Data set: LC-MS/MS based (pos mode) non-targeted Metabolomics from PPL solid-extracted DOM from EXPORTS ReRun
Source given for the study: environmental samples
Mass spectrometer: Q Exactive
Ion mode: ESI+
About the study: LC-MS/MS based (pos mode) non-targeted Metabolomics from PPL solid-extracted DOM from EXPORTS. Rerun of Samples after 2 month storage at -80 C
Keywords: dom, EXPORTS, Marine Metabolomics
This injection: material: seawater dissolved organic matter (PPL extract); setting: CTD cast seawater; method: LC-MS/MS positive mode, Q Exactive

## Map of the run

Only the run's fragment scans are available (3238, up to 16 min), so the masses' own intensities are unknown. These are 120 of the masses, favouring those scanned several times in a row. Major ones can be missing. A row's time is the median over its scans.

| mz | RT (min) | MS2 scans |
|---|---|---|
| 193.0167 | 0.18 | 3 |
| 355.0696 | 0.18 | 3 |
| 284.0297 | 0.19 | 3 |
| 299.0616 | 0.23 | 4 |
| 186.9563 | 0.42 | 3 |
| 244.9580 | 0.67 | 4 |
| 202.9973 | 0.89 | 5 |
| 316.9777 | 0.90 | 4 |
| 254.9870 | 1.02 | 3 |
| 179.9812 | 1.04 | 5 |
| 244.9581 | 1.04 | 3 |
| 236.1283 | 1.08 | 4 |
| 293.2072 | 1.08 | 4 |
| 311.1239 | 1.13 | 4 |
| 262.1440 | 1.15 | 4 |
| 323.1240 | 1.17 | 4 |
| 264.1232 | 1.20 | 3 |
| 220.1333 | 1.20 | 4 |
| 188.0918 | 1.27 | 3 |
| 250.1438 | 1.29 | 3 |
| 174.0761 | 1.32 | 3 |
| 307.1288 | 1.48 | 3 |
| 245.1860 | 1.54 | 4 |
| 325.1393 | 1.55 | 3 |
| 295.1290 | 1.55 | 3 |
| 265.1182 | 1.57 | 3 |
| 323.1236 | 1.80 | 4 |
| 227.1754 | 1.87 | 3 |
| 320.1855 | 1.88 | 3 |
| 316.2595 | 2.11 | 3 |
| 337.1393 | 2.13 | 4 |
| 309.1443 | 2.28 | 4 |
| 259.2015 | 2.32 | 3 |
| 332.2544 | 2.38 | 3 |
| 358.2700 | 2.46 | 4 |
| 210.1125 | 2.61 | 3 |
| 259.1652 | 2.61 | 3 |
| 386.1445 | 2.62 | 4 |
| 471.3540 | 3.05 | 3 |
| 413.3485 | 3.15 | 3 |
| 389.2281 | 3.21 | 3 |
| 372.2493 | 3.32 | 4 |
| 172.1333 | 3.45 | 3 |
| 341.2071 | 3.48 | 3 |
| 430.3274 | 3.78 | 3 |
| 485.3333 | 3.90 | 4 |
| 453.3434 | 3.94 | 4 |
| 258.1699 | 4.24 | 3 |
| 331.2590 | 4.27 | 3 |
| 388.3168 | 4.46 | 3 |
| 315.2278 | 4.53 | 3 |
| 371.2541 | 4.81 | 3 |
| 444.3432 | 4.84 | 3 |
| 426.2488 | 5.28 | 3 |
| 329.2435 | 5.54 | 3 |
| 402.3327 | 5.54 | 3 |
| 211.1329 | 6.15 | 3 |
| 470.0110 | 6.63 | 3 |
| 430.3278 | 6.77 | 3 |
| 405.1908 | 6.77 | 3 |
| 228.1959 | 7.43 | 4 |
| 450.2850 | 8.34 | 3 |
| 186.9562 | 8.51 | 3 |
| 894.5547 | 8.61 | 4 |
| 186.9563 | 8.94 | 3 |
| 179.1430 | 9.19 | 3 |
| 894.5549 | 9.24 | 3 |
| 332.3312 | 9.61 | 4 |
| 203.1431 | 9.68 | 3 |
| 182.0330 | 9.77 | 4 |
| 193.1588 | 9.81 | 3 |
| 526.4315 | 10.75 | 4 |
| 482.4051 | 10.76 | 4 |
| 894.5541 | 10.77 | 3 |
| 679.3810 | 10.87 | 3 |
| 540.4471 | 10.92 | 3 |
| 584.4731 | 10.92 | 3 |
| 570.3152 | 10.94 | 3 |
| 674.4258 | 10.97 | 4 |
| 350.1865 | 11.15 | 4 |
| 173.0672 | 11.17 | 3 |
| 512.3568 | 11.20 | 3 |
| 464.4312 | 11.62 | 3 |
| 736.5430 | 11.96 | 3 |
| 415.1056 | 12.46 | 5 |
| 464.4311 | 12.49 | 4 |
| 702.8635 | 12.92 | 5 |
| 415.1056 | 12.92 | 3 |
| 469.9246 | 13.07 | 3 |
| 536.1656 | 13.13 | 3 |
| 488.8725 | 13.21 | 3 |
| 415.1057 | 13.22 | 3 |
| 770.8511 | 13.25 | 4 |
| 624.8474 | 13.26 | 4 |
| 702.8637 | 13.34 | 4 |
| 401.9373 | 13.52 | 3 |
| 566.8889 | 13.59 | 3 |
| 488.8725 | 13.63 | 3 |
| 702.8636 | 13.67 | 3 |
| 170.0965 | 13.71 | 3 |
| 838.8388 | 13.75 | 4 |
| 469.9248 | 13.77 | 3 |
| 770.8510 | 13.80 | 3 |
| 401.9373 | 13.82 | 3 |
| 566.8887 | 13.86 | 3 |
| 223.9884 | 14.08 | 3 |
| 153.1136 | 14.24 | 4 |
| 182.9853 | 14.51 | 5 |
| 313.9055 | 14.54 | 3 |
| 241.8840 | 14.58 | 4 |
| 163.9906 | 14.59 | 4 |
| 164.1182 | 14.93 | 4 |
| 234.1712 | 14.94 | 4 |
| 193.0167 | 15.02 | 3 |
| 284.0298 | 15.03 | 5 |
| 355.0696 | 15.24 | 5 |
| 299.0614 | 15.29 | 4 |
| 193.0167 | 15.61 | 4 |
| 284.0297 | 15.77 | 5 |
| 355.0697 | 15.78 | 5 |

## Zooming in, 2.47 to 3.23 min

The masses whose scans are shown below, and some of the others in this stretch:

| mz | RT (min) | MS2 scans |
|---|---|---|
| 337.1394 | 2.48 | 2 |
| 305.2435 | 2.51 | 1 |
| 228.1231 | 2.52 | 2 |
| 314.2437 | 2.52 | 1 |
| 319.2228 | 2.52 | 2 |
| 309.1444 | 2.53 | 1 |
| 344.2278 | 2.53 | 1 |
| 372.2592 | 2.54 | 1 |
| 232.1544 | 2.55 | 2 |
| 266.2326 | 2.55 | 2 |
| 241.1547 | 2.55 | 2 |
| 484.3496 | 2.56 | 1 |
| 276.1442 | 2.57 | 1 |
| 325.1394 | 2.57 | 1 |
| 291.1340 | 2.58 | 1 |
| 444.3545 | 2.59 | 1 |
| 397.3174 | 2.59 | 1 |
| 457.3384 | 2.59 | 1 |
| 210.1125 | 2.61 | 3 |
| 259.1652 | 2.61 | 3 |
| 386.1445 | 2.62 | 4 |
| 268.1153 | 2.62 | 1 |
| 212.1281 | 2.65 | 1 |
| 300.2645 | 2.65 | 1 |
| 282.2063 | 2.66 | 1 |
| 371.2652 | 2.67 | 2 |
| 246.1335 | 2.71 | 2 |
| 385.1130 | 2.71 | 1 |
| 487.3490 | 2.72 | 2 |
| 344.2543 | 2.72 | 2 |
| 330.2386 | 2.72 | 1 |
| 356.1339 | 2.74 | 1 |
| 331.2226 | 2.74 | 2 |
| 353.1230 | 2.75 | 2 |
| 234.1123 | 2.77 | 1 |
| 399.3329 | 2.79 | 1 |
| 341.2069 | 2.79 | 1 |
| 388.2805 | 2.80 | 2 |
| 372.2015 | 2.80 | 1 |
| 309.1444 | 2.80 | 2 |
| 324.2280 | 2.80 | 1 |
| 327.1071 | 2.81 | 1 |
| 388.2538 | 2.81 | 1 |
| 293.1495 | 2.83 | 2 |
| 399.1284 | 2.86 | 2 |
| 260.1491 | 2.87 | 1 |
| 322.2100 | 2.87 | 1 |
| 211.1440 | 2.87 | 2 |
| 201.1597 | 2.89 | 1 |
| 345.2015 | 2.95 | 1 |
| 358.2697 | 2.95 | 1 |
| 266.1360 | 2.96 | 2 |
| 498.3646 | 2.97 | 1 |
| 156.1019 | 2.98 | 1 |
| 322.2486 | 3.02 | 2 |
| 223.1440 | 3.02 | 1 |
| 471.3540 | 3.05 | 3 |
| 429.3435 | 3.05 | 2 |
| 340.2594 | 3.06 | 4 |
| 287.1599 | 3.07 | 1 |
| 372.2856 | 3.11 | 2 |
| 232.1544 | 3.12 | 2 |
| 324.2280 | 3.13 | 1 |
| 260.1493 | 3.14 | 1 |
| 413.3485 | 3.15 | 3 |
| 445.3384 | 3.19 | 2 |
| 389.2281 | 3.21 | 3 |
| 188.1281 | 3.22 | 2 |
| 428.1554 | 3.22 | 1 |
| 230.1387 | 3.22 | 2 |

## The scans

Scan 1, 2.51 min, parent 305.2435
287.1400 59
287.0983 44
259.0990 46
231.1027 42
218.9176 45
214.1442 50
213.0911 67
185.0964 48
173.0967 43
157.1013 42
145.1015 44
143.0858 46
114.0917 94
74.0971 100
Best ion formula, uncertain: C15H33N2O4+. This scan alone may not settle the call.

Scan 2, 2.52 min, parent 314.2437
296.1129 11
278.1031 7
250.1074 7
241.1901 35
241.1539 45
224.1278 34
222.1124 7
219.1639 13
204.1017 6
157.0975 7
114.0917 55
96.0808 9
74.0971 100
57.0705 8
Best ion formula, uncertain: C16H32N3O3+. (p = 0.55).
Annotated peaks: m/z 57.0705 C4H9+ | m/z 74.0971 C4H12N+ | m/z 96.0808 C6H10N+ | m/z 114.0917 C6H12NO+ | m/z 157.0975 C7H13N2O2+

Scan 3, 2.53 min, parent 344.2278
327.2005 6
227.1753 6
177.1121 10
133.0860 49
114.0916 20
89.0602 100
The ion is C14H34NO8+. (p = 1.00). Likely class: Organooxygen compounds.
Annotated peaks: m/z 89.0602 C4H9O2+ | m/z 133.0860 C6H13O3+ | m/z 177.1121 C8H17O4+

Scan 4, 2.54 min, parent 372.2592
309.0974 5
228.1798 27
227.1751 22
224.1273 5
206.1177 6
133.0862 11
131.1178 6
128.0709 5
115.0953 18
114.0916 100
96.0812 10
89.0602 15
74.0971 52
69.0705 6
The ion is C16H38NO8+. This scan alone may not settle the call. (p = 0.95).
Annotated peaks: m/z 69.0705 C5H9+ | m/z 89.0602 C4H9O2+ | m/z 133.0862 C6H13O3+

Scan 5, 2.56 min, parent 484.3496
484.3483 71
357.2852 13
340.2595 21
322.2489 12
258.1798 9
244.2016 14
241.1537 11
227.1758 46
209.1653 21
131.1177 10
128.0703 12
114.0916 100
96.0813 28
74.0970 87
Best ion formula, uncertain: C24H46N5O5+. (p = 0.67).
Annotated peaks: m/z 74.0970 C4H12N+ | m/z 96.0813 C6H10N+ | m/z 114.0916 C6H12NO+ | m/z 128.0703 C6H10NO2+ | m/z 131.1177 C6H15N2O+ | m/z 209.1653 C12H21N2O+ | m/z 227.1758 C12H23N2O2+ | m/z 241.1537 C10H19N5O2+• | m/z 340.2595 C18H34N3O3+ | m/z 484.3483 C24H46N5O5+ (precursor)

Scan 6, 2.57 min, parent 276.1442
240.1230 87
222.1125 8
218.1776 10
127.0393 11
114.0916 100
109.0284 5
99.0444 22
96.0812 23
Ion C12H22NO6+, likely [M+H]+ of C12H21NO6; structure open. (p = 0.85).
Annotated peaks: m/z 96.0812 C6H10N+ | m/z 99.0444 C5H7O2+ | m/z 109.0284 C6H5O2+ | m/z 114.0916 C6H12NO+ | m/z 127.0393 C6H7O3+ | m/z 222.1125 C12H16NO3+ (3 H2O lost) | m/z 240.1230 C12H18NO4+ (2 H2O lost)

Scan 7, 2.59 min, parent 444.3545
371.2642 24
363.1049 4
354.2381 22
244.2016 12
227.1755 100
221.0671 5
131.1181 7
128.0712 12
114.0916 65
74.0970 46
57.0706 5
Low-mass fragments fit 131.1181 C6H15N2O+, 128.0712 C6H10NO2+, 114.0916 C6H12NO+, 74.0970 C4H12N+.

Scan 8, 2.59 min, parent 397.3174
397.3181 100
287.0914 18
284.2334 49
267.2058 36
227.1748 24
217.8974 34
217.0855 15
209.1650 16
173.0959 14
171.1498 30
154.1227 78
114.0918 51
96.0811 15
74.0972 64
Ion C21H41N4O3+, likely [M+H]+ of C21H40N4O3; structure open. (p = 0.86).
Annotated peaks: m/z 74.0972 C4H12N+ | m/z 96.0811 C6H10N+ | m/z 114.0918 C6H12NO+ | m/z 154.1227 C9H16NO+ | m/z 171.1498 C9H19N2O+ | m/z 173.0959 C12H13O+ | m/z 209.1650 C12H21N2O+ | m/z 284.2334 C15H30N3O2+ | m/z 397.3181 C21H41N4O3+ (precursor)

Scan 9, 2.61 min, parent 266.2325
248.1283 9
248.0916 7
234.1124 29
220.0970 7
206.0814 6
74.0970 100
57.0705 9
Low-mass fragments fit 74.0970 C4H12N+, 57.0705 C4H9+.

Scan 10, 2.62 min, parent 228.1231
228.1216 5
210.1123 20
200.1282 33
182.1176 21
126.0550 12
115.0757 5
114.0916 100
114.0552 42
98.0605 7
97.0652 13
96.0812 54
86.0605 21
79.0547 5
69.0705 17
The ion is C11H18NO4+. This scan alone may not settle the call. (p = 0.98).
Annotated peaks: m/z 69.0705 C5H9+ | m/z 79.0547 C6H7+ | m/z 86.0605 C4H8NO+ | m/z 96.0812 C6H10N+ | m/z 97.0652 C6H9O+ | m/z 98.0605 C5H8NO+ | m/z 114.0552 C5H8NO2+ | m/z 114.0916 C6H12NO+ | m/z 115.0757 C6H11O2+ | m/z 126.0550 C6H8NO2+ | m/z 182.1176 C10H16NO2+ (CH2O2 lost) | m/z 200.1282 C10H18NO3+ (CO lost) | m/z 210.1123 C11H16NO3+ (H2O lost) | m/z 228.1216 C11H18NO4+ (precursor)

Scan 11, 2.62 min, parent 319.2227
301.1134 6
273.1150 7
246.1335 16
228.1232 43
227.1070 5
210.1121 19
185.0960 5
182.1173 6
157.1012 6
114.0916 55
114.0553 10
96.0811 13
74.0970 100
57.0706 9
Ion C15H31N2O5+, likely [M+NH4]+ of C15H27NO5; structure open. (p = 0.80).
Annotated peaks: m/z 57.0706 C4H9+ | m/z 74.0970 C4H12N+ | m/z 96.0811 C6H10N+ | m/z 114.0553 C5H8NO2+ | m/z 114.0916 C6H12NO+ | m/z 157.1012 C12H13+ | m/z 246.1335 C11H20NO5+ (C4H11N lost)
Chance of each structure for C15H27NO5 [M+NH4]+: CC(C)(C)OC(=O)CCCC(=O)NCCCCCC(=O)O: 10% | not listed: 90%

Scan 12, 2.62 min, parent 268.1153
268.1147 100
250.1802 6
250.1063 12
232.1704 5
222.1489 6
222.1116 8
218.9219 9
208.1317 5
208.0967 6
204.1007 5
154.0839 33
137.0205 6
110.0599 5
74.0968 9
Neutral losses: H2O to 250.1063, CH2O2 to 222.1116, CH2O2 + H2O to 204.1007. Low-mass fragments fit 110.0599 C6H8NO+, 74.0968 C4H12N+. Tentative formulas, best first: C11H17F3NO3+, score 0.11.

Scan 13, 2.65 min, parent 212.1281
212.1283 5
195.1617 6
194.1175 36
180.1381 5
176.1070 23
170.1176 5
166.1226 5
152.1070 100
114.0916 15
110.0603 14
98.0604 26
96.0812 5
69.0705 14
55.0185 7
Ion C11H18NO3+, likely [M+H]+ of C11H17NO3; structure open. (p = 0.86).
Annotated peaks: m/z 55.0185 C3H3O+ | m/z 69.0705 C5H9+ | m/z 96.0812 C6H10N+ | m/z 98.0604 C5H8NO+ | m/z 110.0603 C6H8NO+ | m/z 114.0916 C6H12NO+ (C5H6O2 lost) | m/z 152.1070 C9H14NO+ (C2H4O2 lost) | m/z 166.1226 C10H16NO+ (CH2O2 lost) | m/z 170.1176 C9H16NO2+ (C2H2O lost) | m/z 176.1070 C11H14NO+ (2 H2O lost) | m/z 194.1175 C11H16NO2+ (H2O lost) | m/z 212.1283 C11H18NO3+ (precursor)
Chance of each structure for C11H17NO3 [M+H]+: 6-(pent-4-ynoylamino)hexanoic acid, C#CCCC(=O)NCCCCCC(=O)O: 18% | not listed: 82%

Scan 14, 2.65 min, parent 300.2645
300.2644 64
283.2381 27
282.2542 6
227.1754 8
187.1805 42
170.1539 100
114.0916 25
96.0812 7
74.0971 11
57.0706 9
Ion C16H34N3O2+, likely [M+H]+ of C16H33N3O2; structure open. (p = 0.99).
Annotated peaks: m/z 57.0706 C4H9+ | m/z 74.0971 C4H12N+ | m/z 96.0812 C6H10N+ | m/z 114.0916 C6H12NO+ | m/z 170.1539 C10H20NO+ | m/z 187.1805 C10H23N2O+ | m/z 227.1754 C12H23N2O2+ (C4H11N lost) | m/z 282.2542 C16H32N3O+ (H2O lost) | m/z 283.2381 C16H31N2O2+ (NH3 lost) | m/z 300.2644 C16H34N3O2+ (precursor)

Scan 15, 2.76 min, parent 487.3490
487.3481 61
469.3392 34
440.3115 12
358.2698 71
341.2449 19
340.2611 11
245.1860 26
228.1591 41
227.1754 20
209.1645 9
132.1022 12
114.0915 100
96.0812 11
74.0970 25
Ion C24H47N4O6+, likely [M+H]+ of C24H46N4O6; structure open. (p = 0.90).
Annotated peaks: m/z 74.0970 C4H12N+ | m/z 96.0812 C6H10N+ | m/z 114.0915 C6H12NO+ | m/z 132.1022 C6H14NO2+ | m/z 209.1645 C12H21N2O+ | m/z 227.1754 C12H23N2O2+ | m/z 245.1860 C12H25N2O3+ | m/z 340.2611 C18H34N3O3+ | m/z 341.2449 C18H33N2O4+ | m/z 469.3392 C24H45N4O5+ (H2O lost) | m/z 487.3481 C24H47N4O6+ (precursor)

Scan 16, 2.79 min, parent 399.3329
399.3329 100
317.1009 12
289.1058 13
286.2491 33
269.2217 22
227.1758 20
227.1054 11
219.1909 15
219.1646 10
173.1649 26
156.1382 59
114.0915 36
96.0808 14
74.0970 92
Ion C21H43N4O3+, likely [M+H]+ of C21H42N4O3; structure open. (p = 0.96).
Annotated peaks: m/z 74.0970 C4H12N+ | m/z 96.0808 C6H10N+ | m/z 114.0915 C6H12NO+ | m/z 156.1382 C9H18NO+ | m/z 173.1649 C9H21N2O+ | m/z 227.1758 C12H23N2O2+ | m/z 286.2491 C15H32N3O2+ | m/z 399.3329 C21H43N4O3+ (precursor)

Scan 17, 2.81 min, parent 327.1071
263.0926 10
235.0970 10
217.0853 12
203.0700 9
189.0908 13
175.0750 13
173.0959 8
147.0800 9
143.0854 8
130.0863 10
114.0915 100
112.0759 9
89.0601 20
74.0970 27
Ion C15H19O8+, likely [M+H]+ of C15H18O8; structure open. Some main peaks are unassigned, so the spectrum may be mixed.

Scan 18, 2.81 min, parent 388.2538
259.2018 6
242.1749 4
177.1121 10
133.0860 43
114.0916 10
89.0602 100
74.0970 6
[M+NH4]+ of C16H34O9, probably Octaethylene glycol, OCCOCCOCCOCCOCCOCCOCCOCCO. (p = 0.89). Likely class: Organooxygen compounds.
Annotated peaks: m/z 89.0602 C4H9O2+ (piece *CCOCCO) | m/z 133.0860 C6H13O3+ (piece *CCOCCOCCO) | m/z 177.1121 C8H17O4+ (piece *CCOCCOCCOCCO) | m/z 242.1749 C13H24NO3+
Chance of each structure for C16H34O9 [M+NH4]+: Octaethylene glycol, OCCOCCOCCOCCOCCOCCOCCOCCO: 89% | not listed: 11%

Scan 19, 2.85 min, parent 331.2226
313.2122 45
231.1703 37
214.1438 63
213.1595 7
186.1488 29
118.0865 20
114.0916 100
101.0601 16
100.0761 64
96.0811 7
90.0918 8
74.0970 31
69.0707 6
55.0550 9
Ion C16H31N2O5+, likely [M+H]+ of C16H30N2O5; structure open. (p = 0.96).
Annotated peaks: m/z 55.0550 C4H7+ | m/z 69.0707 C5H9+ | m/z 74.0970 C4H12N+ | m/z 90.0918 C4H12NO+ | m/z 96.0811 C6H10N+ | m/z 100.0761 C5H10NO+ | m/z 101.0601 C5H9O2+ | m/z 114.0916 C6H12NO+ | m/z 118.0865 C5H12NO2+ | m/z 186.1488 C10H20NO2+ | m/z 213.1595 C11H21N2O2+ | m/z 214.1438 C11H20NO3+ | m/z 231.1703 C11H23N2O3+ | m/z 313.2122 C16H29N2O4+ (H2O lost)

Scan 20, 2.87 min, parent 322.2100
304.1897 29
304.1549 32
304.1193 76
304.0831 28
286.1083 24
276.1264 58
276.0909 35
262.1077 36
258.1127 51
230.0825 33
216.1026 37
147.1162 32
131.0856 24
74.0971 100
Low-mass fragments fit 74.0971 C4H12N+.

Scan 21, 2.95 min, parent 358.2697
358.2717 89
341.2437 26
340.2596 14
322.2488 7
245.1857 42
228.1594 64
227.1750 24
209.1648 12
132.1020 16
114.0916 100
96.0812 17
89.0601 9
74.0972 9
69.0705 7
[M+H]+ of C18H35N3O4, probably 6-[6-(6-aminohexanoylamino)hexanoylamino]hexanoic acid, NCCCCCC(=O)NCCCCCC(=O)NCCCCCC(=O)O. (p = 0.71).
Annotated peaks: m/z 69.0705 C5H9+ | m/z 74.0972 C4H12N+ (piece *CCCCN) | m/z 96.0812 C6H10N+ | m/z 114.0916 C6H12NO+ (piece *C(=O)CCCCCN) | m/z 132.1020 C6H14NO2+ (piece *NCCCCCC(=O)O) | m/z 209.1648 C12H21N2O+ | m/z 228.1594 C12H22NO3+ (piece *CCCCCC(=O)NCCCCCC(=O)O) | m/z 245.1857 C12H25N2O3+ (piece *NCCCCCC(=O)NCCCCCC(=O)O) | m/z 340.2596 C18H34N3O3+ (H2O lost) | m/z 341.2437 C18H33N2O4+ (NH3 lost) | m/z 358.2717 C18H36N3O4+ (precursor)
Chance of each structure for C18H35N3O4 [M+H]+: 6-[6-(6-aminohexanoylamino)hexanoylamino]hexanoic acid, NCCCCCC(=O)NCCCCCC(=O)NCCCCCC(=O)O: 71% | not listed: 29%

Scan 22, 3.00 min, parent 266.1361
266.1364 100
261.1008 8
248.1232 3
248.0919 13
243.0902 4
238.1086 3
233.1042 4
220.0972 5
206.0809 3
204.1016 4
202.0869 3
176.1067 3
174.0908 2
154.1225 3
The ion is C12H21NNaO4+. This ion alone may not settle the call.

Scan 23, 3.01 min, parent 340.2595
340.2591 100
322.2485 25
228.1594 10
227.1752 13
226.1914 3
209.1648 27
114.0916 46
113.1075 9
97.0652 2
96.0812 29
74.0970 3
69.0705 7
[M+H]+ of C18H33N3O3, probably O=C1CCCCCNC(=O)CCCCCNC(=O)CCCCCN1. (p = 0.75).
Annotated peaks: m/z 69.0705 C5H9+ | m/z 74.0970 C4H12N+ | m/z 96.0812 C6H10N+ | m/z 97.0652 C6H9O+ | m/z 113.1075 C6H13N2+ | m/z 114.0916 C6H12NO+ | m/z 209.1648 C12H21N2O+ | m/z 226.1914 C12H24N3O+ | m/z 227.1752 C12H23N2O2+ | m/z 228.1594 C12H22NO3+ | m/z 340.2591 C18H34N3O3+ (precursor)
Chance of each structure for C18H33N3O3 [M+H]+: O=C1CCCCCNC(=O)CCCCCNC(=O)CCCCCN1: 75% | not listed: 25%

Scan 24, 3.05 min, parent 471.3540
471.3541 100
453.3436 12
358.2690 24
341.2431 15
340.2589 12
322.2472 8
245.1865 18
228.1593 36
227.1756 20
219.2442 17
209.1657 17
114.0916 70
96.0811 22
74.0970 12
[M+H]+ of C24H46N4O5, probably NCCCCCC(=O)NCCCCCC(=O)NCCCCCC(=O)NCCCCCC(=O)O. (p = 0.76). Likely class: Fatty Acyls.
Annotated peaks: m/z 74.0970 C4H12N+ (piece *CCCCN) | m/z 96.0811 C6H10N+ | m/z 114.0916 C6H12NO+ (piece *C(=O)CCCCCN) | m/z 209.1657 C12H21N2O+ | m/z 227.1756 C12H23N2O2+ (piece *C(=O)CCCCCNC(=O)CCCCCN) | m/z 228.1593 C12H22NO3+ (piece *CCCCCC(=O)NCCCCCC(=O)O) | m/z 245.1865 C12H25N2O3+ (piece *NCCCCCC(=O)NCCCCCC(=O)O) | m/z 453.3436 C24H45N4O4+ (H2O lost) | m/z 471.3541 C24H47N4O5+ (precursor)
Chance of each structure for C24H46N4O5 [M+H]+: NCCCCCC(=O)NCCCCCC(=O)NCCCCCC(=O)NCCCCCC(=O)O: 76% | not listed: 24%

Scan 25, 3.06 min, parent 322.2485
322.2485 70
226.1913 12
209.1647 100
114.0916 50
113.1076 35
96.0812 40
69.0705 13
Appears at about the same time as scan 21, and the two masses fit one molecule, C18H35N3O4, as [M+H]+ there and [M+H-2H2O]+ here. The ion is then C18H32N3O2+.
Annotated peaks: m/z 69.0705 C5H9+ | m/z 96.0812 C6H10N+ | m/z 113.1076 C6H13N2+ | m/z 114.0916 C6H12NO+ | m/z 209.1647 C12H21N2O+ | m/z 226.1913 C12H24N3O+ (C6H8O lost) | m/z 322.2485 C18H32N3O2+ (precursor)

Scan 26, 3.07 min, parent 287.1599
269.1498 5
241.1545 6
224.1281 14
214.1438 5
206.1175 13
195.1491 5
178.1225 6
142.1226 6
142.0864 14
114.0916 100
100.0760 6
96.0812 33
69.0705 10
The ion is C13H23N2O5+. (p = 0.99).
Annotated peaks: m/z 69.0705 C5H9+ | m/z 96.0812 C6H10N+ | m/z 100.0760 C5H10NO+ | m/z 114.0916 C6H12NO+ | m/z 142.0864 C7H12NO2+ | m/z 142.1226 C8H16NO+ | m/z 178.1225 C11H16NO+ | m/z 195.1491 C11H19N2O+ (C2H4O4 lost) | m/z 206.1175 C12H16NO2+ | m/z 214.1438 C11H20NO3+ (C2H3NO2 lost) | m/z 224.1281 C12H18NO3+ (CH5NO2 lost) | m/z 241.1545 C12H21N2O3+ (CH2O2 lost) | m/z 269.1498 C13H21N2O4+ (H2O lost)

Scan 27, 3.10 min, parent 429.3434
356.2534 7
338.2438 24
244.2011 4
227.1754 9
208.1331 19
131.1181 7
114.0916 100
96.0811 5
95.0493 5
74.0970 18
Low-mass fragments fit 131.1181 C6H15N2O+, 114.0916 C6H12NO+, 96.0811 C6H10N+, 95.0493 C6H7O+, 74.0970 C4H12N+. Tentative formulas, best first: C22H45N4O4+, score 0.14.

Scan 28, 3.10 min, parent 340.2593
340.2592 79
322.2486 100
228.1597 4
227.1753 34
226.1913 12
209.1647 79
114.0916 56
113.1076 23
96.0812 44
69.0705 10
The ion is C18H34N3O3+. (p = 0.99).
Annotated peaks: m/z 69.0705 C5H9+ | m/z 96.0812 C6H10N+ | m/z 113.1076 C6H13N2+ | m/z 114.0916 C6H12NO+ | m/z 209.1647 C12H21N2O+ | m/z 226.1913 C12H24N3O+ | m/z 227.1753 C12H23N2O2+ | m/z 228.1597 C12H22NO3+ | m/z 340.2592 C18H34N3O3+ (precursor)

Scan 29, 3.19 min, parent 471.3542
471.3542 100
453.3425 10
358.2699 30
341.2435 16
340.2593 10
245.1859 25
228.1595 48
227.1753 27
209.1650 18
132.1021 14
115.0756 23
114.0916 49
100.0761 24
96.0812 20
[M+H]+ of C24H46N4O5, probably NCCCCCC(=O)NCCCCCC(=O)NCCCCCC(=O)NCCCCCC(=O)O. (p = 0.76).
Annotated peaks: m/z 96.0812 C6H10N+ | m/z 100.0761 C5H10NO+ | m/z 114.0916 C6H12NO+ (piece *C(=O)CCCCCN) | m/z 115.0756 C6H11O2+ (piece *CCCCCC(=O)O) | m/z 132.1021 C6H14NO2+ (piece *NCCCCCC(=O)O) | m/z 209.1650 C12H21N2O+ | m/z 227.1753 C12H23N2O2+ (piece *C(=O)CCCCCNC(=O)CCCCCN) | m/z 228.1595 C12H22NO3+ (piece *CCCCCC(=O)NCCCCCC(=O)O) | m/z 245.1859 C12H25N2O3+ (piece *NCCCCCC(=O)NCCCCCC(=O)O) | m/z 341.2435 C18H33N2O4+ (piece *CCCCCC(=O)NCCCCCC(=O)NCCCCCC(=O)O) | m/z 471.3542 C24H47N4O5+ (precursor)
Chance of each structure for C24H46N4O5 [M+H]+: NCCCCCC(=O)NCCCCCC(=O)NCCCCCC(=O)NCCCCCC(=O)O: 76% | not listed: 24%

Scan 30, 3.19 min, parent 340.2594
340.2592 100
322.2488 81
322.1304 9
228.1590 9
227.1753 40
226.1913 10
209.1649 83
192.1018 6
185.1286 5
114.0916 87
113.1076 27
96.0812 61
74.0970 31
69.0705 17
[M+H]+ of C18H33N3O3, probably O=C1CCCCCNC(=O)CCCCCNC(=O)CCCCCN1. (p = 0.74).
Annotated peaks: m/z 69.0705 C5H9+ | m/z 74.0970 C4H12N+ | m/z 96.0812 C6H10N+ | m/z 113.1076 C6H13N2+ | m/z 114.0916 C6H12NO+ | m/z 185.1286 C9H17N2O2+ | m/z 209.1649 C12H21N2O+ | m/z 226.1913 C12H24N3O+ | m/z 227.1753 C12H23N2O2+ | m/z 340.2592 C18H34N3O3+ (precursor)
Chance of each structure for C18H33N3O3 [M+H]+: O=C1CCCCCNC(=O)CCCCCNC(=O)CCCCCN1: 74% | not listed: 26%

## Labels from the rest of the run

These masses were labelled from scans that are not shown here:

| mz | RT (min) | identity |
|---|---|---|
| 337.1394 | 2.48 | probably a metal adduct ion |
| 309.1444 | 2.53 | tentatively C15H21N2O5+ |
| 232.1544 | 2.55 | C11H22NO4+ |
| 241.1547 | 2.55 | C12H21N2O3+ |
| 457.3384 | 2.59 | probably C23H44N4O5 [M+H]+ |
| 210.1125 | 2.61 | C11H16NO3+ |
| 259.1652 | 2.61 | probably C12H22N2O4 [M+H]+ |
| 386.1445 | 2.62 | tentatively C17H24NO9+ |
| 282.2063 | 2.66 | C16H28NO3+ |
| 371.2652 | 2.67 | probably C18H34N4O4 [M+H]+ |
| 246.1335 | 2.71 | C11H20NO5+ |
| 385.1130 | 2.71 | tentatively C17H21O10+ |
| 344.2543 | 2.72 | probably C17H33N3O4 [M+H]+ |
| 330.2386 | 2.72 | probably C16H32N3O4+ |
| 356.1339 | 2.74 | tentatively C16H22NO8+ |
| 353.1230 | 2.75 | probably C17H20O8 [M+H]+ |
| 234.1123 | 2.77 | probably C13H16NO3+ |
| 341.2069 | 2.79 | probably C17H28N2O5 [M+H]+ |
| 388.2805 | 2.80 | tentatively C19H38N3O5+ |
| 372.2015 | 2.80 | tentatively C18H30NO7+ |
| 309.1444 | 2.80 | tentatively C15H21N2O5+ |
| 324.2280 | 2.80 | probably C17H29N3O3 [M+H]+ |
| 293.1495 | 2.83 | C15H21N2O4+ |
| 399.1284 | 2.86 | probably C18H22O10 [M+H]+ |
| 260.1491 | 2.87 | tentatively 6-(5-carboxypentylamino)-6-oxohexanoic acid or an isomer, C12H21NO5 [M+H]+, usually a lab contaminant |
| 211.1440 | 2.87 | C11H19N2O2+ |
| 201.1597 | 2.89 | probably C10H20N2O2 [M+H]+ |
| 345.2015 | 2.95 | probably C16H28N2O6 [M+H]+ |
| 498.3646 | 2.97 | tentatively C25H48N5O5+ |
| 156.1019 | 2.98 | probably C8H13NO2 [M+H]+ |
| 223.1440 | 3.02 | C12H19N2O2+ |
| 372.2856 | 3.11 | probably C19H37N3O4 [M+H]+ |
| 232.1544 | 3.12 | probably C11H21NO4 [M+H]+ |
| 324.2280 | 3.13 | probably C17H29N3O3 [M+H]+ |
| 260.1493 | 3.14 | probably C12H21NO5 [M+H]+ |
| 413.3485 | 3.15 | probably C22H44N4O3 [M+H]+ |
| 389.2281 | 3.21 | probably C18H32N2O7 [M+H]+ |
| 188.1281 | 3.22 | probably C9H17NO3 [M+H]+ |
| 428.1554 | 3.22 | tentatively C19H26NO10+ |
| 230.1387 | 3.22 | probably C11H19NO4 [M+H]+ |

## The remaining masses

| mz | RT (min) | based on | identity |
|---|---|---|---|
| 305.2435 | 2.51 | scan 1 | tentatively C15H33N2O4+ |
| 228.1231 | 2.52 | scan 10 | probably C11H18NO4+ |
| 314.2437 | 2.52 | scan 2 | tentatively C16H32N3O3+ |
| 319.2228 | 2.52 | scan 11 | probably C15H27NO5 [M+NH4]+ |
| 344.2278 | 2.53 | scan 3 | C14H34NO8+ |
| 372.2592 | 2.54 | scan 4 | probably C16H38NO8+, in a PEG-type series, so probably a contaminant |
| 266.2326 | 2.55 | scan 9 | no label |
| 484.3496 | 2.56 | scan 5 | tentatively C24H46N5O5+ |
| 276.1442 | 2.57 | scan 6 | probably C12H21NO6 [M+H]+ |
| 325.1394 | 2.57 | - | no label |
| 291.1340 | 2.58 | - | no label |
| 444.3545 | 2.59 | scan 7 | no label |
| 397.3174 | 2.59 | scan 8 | probably C21H40N4O3 [M+H]+ |
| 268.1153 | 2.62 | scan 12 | no label |
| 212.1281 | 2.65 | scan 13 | probably C11H17NO3 [M+H]+ |
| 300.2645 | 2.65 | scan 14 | probably C16H33N3O2 [M+H]+ |
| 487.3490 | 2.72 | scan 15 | probably C24H46N4O6 [M+H]+ |
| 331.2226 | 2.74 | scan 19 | probably C16H30N2O5 [M+H]+ |
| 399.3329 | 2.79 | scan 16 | probably C21H42N4O3 [M+H]+ |
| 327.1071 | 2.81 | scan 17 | probably C15H18O8 [M+H]+ (the spectrum may be mixed) |
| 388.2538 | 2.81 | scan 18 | likely Octaethylene glycol, C16H34O9 [M+NH4]+, usually a lab contaminant |
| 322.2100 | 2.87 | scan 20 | no label |
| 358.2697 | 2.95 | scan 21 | likely 6-[6-(6-aminohexanoylamino)hexanoylamino]hexanoic acid, C18H35N3O4 [M+H]+, usually a lab contaminant |
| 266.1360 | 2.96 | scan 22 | probably C12H21NNaO4+ |
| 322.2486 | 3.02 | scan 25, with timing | probably [M+H-2H2O]+ of the molecule that gives 358.2697 (C18H35N3O4), usually a lab contaminant |
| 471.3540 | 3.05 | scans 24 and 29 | likely NCCCCCC(=O)NCCCCCC(=O)NCCCCCC(=O)NCCCCCC(=O)O, C24H46N4O5 [M+H]+, usually a lab contaminant |
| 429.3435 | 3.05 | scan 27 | no label |
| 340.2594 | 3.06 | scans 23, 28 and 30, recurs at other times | likely O=C1CCCCCNC(=O)CCCCCNC(=O)CCCCCN1, C18H33N3O3 [M+H]+, usually a lab contaminant (perhaps background, or a peak's tail) |
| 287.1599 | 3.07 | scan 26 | C13H23N2O5+ |
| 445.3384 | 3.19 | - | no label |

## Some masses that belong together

- At 2.95 min, 2 masses probably come from one molecule, likely 6-[6-(6-aminohexanoylamino)hexanoylamino]hexanoic acid (C18H35N3O4), usually a lab contaminant: 358.2697 [M+H]+ and 322.2486 [M+H-2H2O]+.